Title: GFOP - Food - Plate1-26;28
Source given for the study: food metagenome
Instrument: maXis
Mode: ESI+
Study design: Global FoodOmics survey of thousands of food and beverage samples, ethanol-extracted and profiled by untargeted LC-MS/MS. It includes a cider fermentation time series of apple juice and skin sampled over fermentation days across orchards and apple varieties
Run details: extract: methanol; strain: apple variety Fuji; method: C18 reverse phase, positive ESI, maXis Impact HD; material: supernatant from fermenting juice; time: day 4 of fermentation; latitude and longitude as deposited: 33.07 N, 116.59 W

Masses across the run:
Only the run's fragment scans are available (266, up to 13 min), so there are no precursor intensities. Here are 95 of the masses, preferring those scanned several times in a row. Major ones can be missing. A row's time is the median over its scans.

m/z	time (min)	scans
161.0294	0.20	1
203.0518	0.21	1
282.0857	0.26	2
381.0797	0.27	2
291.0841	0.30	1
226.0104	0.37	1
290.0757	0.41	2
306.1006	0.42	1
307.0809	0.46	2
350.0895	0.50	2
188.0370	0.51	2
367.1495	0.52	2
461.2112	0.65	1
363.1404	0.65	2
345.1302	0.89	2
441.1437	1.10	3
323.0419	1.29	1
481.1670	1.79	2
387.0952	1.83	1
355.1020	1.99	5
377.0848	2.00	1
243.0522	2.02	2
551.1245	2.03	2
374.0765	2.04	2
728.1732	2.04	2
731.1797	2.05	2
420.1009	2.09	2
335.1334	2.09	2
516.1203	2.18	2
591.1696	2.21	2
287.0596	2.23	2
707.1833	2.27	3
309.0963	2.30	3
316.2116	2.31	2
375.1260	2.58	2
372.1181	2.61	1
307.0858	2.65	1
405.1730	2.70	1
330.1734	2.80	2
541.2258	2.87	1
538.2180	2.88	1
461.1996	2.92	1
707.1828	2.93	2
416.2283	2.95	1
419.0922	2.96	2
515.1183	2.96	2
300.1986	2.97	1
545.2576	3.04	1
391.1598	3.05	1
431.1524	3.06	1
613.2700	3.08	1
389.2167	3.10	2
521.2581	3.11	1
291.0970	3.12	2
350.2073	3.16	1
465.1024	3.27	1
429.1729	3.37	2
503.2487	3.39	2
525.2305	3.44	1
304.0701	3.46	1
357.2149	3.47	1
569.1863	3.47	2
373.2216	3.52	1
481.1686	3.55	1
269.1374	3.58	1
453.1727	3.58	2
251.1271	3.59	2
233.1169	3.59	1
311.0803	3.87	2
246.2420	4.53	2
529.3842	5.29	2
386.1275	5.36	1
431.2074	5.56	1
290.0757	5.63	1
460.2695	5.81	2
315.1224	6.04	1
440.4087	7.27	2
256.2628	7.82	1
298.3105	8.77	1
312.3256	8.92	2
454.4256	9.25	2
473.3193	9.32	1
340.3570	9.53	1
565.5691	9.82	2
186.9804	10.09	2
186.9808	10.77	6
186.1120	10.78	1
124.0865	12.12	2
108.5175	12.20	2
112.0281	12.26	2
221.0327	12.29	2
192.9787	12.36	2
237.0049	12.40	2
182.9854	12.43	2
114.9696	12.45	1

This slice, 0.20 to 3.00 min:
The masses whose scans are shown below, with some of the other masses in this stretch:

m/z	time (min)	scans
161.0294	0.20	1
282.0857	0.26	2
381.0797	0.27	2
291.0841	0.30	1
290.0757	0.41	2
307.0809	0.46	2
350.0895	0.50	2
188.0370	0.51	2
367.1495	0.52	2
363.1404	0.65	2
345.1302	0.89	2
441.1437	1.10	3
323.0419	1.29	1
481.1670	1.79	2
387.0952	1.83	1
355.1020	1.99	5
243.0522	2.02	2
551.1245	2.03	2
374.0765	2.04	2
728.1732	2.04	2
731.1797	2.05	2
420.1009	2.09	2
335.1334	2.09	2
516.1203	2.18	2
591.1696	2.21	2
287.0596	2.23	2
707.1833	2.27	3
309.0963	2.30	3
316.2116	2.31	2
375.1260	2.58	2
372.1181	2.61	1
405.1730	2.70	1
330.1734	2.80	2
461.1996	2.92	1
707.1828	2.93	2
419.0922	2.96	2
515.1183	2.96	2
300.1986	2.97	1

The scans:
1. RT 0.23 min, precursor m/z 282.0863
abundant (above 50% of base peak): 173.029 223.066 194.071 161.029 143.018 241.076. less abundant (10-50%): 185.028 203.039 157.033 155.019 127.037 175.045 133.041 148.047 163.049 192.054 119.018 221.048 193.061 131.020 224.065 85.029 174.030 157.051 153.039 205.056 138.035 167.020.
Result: Low-mass fragments fit 157.051 C8H5N4+.

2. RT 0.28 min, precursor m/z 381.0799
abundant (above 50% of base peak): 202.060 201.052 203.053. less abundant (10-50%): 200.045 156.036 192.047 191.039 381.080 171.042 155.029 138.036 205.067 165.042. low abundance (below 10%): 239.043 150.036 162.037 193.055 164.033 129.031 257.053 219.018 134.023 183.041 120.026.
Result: Reads as inorganic or metal-containing ion. A better scan would help confirm this.

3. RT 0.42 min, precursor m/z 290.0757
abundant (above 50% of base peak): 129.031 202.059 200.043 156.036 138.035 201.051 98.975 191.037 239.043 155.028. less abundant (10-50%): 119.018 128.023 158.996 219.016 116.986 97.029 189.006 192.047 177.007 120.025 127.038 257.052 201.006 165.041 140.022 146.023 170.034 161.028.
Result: Mass differences fit C6H10O5 to 128.023. Low-mass fragments fit 165.041 C6H5N4O2+, 127.038 C6H7O3+, 97.029 C5H5O2+.

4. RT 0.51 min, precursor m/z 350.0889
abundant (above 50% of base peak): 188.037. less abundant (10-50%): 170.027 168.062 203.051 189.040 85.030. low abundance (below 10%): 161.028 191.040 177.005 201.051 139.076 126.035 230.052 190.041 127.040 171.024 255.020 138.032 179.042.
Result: Ion formula probably C13H20NO8S+. A better scan would help confirm this.
Peak assignments: 139.076 C8H11O2+; 170.027 C7H8NO2S+ loss of C6H12O6; 188.037 C7H10NO3S+ loss of C6H10O5; 203.051 C12H11OS+

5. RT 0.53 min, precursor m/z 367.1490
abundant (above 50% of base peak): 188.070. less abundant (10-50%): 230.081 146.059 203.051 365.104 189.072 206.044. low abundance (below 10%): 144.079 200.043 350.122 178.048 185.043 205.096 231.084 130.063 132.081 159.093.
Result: C17H23N2O7+; most likely C17H22N2O7 as [M+H]+. No structure assigned.
Candidates for C17H22N2O7 [M+H]+, with the chance of each: Tryptophan 2-C-mannoside, NC(Cc1c(C2OC(CO)C(O)C(O)C2O)[nH]c2ccccc12)C(=O)O: 0.29; 1-beta-D-Glucopyranosyl-L-tryptophan, NC(Cc1cn(C2OC(CO)C(O)C(O)C2O)c2ccccc12)C(=O)O: 0.09; NC(Cc1c[nH]c2ccccc12)C(=O)OC1C(O)OC(CO)C(O)C1O: 0.04; something else: 0.58
Peak assignments: 132.081 C9H10N+; 146.059 C9H8NO+; 185.043 C8H9O5+ loss of C9H14N2O2; 188.070 C11H10NO2+ loss of C6H13NO5; 205.096 C11H13N2O2+ loss of C6H10O5; 206.044 C10H8NO4+ loss of C7H15NO3; 230.081 C13H12NO3+ loss of C4H11NO4; 350.122 C17H20NO7+ loss of NH3

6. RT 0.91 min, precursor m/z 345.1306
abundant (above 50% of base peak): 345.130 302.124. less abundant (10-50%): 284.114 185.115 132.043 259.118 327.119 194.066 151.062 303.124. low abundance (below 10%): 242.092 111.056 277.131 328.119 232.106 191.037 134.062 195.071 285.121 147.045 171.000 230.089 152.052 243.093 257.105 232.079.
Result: Mass differences fit H2O to 327.119, HNCO to 302.124.

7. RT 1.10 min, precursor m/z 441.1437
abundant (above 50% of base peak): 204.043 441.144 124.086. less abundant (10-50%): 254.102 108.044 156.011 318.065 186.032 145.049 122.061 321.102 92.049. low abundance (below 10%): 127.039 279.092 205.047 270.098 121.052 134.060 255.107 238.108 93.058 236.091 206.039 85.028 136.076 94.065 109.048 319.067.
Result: [M+H]+ of C18H24N4O7S, probably Cc1cc(C)nc(NS(=O)(=O)c2ccc(NC3OC(CO)C(O)C(O)C3O)cc2)n1. Class: Benzene and substituted derivatives.
Candidates for C18H24N4O7S [M+H]+, with the chance of each: Cc1cc(C)nc(NS(=O)(=O)c2ccc(NC3OC(CO)C(O)C(O)C3O)cc2)n1: 0.76; something else: 0.24
Peak assignments: 85.028 C4H5O2+; 92.049 C6H6N+; 94.065 C6H8N+; 108.044 C6H6NO+; 124.086 C6H10N3+ (*Nc1nc(C)cc(C)n1); 127.039 C6H7O3+; 134.060 C8H8NO+; 145.049 C6H9O4+; 156.011 C6H6NO2S+; 186.032 C6H8N3O2S+ (*S(=O)(=O)Nc1nc(C)cc(C)n1); 236.091 C12H14NO4+; 254.102 C12H16NO5+ (*c1ccc(NC2OC(CO)C(O)C(O)C2O)cc1); 279.092 C8H15N4O7+ loss of C10H10S; 321.102 C16H19NO4S+•; 441.144 C18H25N4O7S+ (precursor)

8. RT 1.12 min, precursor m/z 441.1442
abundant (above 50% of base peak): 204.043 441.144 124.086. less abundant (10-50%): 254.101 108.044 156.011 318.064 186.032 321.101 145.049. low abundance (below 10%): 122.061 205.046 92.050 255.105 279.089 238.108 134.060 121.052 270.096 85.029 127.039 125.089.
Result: [M+H]+ of C18H24N4O7S, probably Cc1cc(C)nc(NS(=O)(=O)c2ccc(NC3OC(CO)C(O)C(O)C3O)cc2)n1. Class: Benzene and substituted derivatives.
Candidates for C18H24N4O7S [M+H]+, with the chance of each: Cc1cc(C)nc(NS(=O)(=O)c2ccc(NC3OC(CO)C(O)C(O)C3O)cc2)n1: 0.76; something else: 0.24
Peak assignments: 85.029 C4H5O2+; 92.050 C6H6N+; 108.044 C6H6NO+; 124.086 C6H10N3+ (*Nc1nc(C)cc(C)n1); 127.039 C6H7O3+; 134.060 C8H8NO+; 145.049 C6H9O4+; 156.011 C6H6NO2S+; 254.101 C12H16NO5+ (*c1ccc(NC2OC(CO)C(O)C(O)C2O)cc1); 270.096 C12H16NO6+ loss of C6H9N3OS; 318.064 C12H16NO7S+ (*S(=O)(=O)c1ccc(NC2OC(CO)C(O)C(O)C2O)cc1); 321.101 C14H17N4O3S+ loss of C4H8O4; 441.144 C18H25N4O7S+ (precursor)

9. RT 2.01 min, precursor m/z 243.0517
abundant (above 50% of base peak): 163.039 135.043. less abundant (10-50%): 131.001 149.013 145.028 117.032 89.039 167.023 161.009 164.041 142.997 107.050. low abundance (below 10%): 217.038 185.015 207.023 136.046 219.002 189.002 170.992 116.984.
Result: Likely calcium adduct ion: CaC7H13N3O4+.

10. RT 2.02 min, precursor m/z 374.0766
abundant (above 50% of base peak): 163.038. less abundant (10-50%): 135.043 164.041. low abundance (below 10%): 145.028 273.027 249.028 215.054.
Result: Formula candidates: C15H15F3N3O3S+ 0.90. If right, neutral C15H14F3N3O3S, [M+H]+.

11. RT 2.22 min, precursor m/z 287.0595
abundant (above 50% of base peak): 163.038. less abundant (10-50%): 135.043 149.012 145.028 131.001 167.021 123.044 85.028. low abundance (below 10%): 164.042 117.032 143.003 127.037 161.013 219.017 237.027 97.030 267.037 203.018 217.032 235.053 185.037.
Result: Low-mass fragments fit 123.044 C7H7O2+, 85.028 C4H5O2+.

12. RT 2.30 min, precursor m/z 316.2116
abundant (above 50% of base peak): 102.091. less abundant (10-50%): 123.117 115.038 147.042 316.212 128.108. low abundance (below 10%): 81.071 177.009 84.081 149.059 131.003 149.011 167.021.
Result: C16H30NO5+; most likely C16H29NO5 as [M+H]+. No structure assigned.
Candidates for C16H29NO5 [M+H]+, with the chance of each: COC(=O)CCC(=O)OCCN1C(C)(C)CC(O)CC1(C)C: 0.21; COC(=O)CCC(=O)OC1CC(C)(C)N(CCO)C(C)(C)C1 (in silico): 0.06; something else: 0.73
Peak assignments: 84.081 C5H10N+; 102.091 C5H12NO+; 115.038 C5H7O3+; 123.117 C9H15+ loss of C7H15NO5; 128.108 C7H14NO+ loss of C9H16O4; 149.059 C9H9O2+; 316.212 C16H30NO5+ (precursor)

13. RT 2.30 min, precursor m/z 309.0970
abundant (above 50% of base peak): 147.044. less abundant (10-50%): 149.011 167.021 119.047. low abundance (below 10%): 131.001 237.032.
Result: Ion formula probably C15H17O7+.
Peak assignments: 147.044 C9H7O2+ loss of C6H10O5

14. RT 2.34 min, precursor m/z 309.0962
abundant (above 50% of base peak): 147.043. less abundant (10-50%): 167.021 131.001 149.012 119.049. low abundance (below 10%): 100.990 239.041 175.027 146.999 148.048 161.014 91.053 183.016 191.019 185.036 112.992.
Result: Ion formula probably C15H17O7+.
Peak assignments: 119.049 C8H7O+ loss of C7H10O6; 147.043 C9H7O2+ loss of C6H10O5

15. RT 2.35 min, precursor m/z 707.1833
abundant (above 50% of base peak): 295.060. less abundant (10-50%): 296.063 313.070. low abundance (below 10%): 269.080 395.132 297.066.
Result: Tentatively O=C(OC1CC(O)(C(=O)O)CC(O)C1O)C1=Cc2cc(O)c(O)cc2C(c2ccc(O)c(O)c2)C1C(=O)OC1CC(O)(C(=O)O)CC(O)C1O (C32H34O18, [M+H]+). Class: Aryltetralin lignans.
Candidates for C32H34O18 [M+H]+, with the chance of each: O=C(OC1CC(O)(C(=O)O)CC(O)C1O)C1=Cc2cc(O)c(O)cc2C(c2ccc(O)c(O)c2)C1C(=O)OC1CC(O)(C(=O)O)CC(O)C1O: 0.51; O=C(C=Cc1cc(O)c2c(c1)C(c1ccc(O)c(O)c1)C(C(=O)OC1CC(O)(C(=O)O)CC(O)C1O)O2)OC1CC(O)(C(=O)O)CC(O)C1O: 0.04; O=C(C=Cc1ccc(O)c2c1C(C(=O)OC1CC(O)(C(=O)O)CC(O)C1O)C(c1ccc(O)c(O)c1)O2)OC1CC(O)(C(=O)O)CC(O)C1O: 0.04; O=C(C=Cc1cc(O)c2c(c1)C(C(=O)OC1CC(O)(C(=O)O)CC(O)C1O)C(c1ccc(O)c(O)c1)O2)OC1CC(O)(C(=O)O)CC(O)C1O: 0.03; something else: 0.38
Peak assignments: 269.080 C16H13O4+; 295.060 C17H11O5+; 313.070 C17H13O6+; 395.132 C19H23O9+

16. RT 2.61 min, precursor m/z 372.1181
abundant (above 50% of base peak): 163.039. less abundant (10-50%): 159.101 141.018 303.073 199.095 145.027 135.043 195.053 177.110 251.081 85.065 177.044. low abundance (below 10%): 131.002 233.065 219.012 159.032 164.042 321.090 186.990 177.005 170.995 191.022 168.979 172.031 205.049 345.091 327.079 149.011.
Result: Low-mass fragments fit 159.101 C8H15O3+, 141.018 C6H5O4+, 85.065 C5H9O+.

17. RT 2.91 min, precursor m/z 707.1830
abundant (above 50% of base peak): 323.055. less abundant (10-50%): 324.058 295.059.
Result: Ion formula probably C32H35O18+.
Peak assignments: 295.059 C17H11O5+; 323.055 C18H11O6+

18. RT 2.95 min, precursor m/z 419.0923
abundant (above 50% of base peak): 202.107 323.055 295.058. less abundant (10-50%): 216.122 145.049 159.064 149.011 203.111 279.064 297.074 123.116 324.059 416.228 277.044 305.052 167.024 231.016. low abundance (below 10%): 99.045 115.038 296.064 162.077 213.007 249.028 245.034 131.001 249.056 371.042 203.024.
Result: Low-mass fragments fit 162.077 C7H8N5+, 123.116 C9H15+.

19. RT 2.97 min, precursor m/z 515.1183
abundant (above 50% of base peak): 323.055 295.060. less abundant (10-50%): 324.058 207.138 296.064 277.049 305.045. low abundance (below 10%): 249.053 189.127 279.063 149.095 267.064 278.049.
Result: C25H23O12+; most likely C25H22O12 as [M+H]+. No structure assigned.
Peak assignments: 149.095 C10H13O+; 189.127 C13H17O+; 249.053 C16H9O3+; 267.064 C16H11O4+; 277.049 C17H9O4+; 323.055 C18H11O6+ loss of C7H12O6

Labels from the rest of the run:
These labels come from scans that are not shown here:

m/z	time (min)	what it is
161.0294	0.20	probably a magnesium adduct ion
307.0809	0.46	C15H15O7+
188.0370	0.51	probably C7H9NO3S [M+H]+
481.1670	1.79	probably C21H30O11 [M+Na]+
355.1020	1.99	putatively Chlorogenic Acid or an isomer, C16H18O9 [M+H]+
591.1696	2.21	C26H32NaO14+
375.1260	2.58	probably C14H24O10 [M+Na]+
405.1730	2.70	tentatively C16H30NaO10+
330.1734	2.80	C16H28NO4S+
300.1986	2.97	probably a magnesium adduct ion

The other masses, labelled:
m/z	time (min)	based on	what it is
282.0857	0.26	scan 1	not assigned
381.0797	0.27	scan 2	probably an inorganic or metal-containing ion
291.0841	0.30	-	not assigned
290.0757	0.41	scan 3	not assigned
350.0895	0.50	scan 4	tentatively C13H20NO8S+
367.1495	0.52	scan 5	probably C17H22N2O7 [M+H]+
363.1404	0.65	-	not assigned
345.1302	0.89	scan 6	not assigned
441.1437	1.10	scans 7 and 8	likely Cc1cc(C)nc(NS(=O)(=O)c2ccc(NC3OC(CO)C(O)C(O)C3O)cc2)n1, C18H24N4O7S [M+H]+
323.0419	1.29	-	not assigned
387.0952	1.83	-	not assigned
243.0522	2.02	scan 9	probably a calcium adduct ion
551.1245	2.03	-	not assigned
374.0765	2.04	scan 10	not assigned
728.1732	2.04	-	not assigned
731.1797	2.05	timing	probably [2M+Na]+ of the molecule that gives 355.1020 (putatively Chlorogenic Acid or an isomer)
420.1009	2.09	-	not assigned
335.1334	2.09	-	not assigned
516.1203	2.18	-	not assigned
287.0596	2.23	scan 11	not assigned
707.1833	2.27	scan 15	tentatively O=C(OC1CC(O)(C(=O)O)CC(O)C1O)C1=Cc2cc(O)c(O)cc2C(c2ccc(O)c(O)c2)C1C(=O)OC1CC(O)(C(=O)O)CC(O)C1O, C32H34O18 [M+H]+
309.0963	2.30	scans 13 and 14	tentatively C15H17O7+
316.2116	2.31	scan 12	probably C16H29NO5 [M+H]+
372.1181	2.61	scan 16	not assigned
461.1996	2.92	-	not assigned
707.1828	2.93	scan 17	tentatively C32H35O18+
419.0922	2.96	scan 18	not assigned
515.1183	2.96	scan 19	probably C25H22O12 [M+H]+

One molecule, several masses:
- At 1.99 min, 2 masses probably come from one molecule, putatively Chlorogenic Acid or an isomer (C16H18O9): 355.1020 [M+H]+ and 731.1797 [2M+Na]+.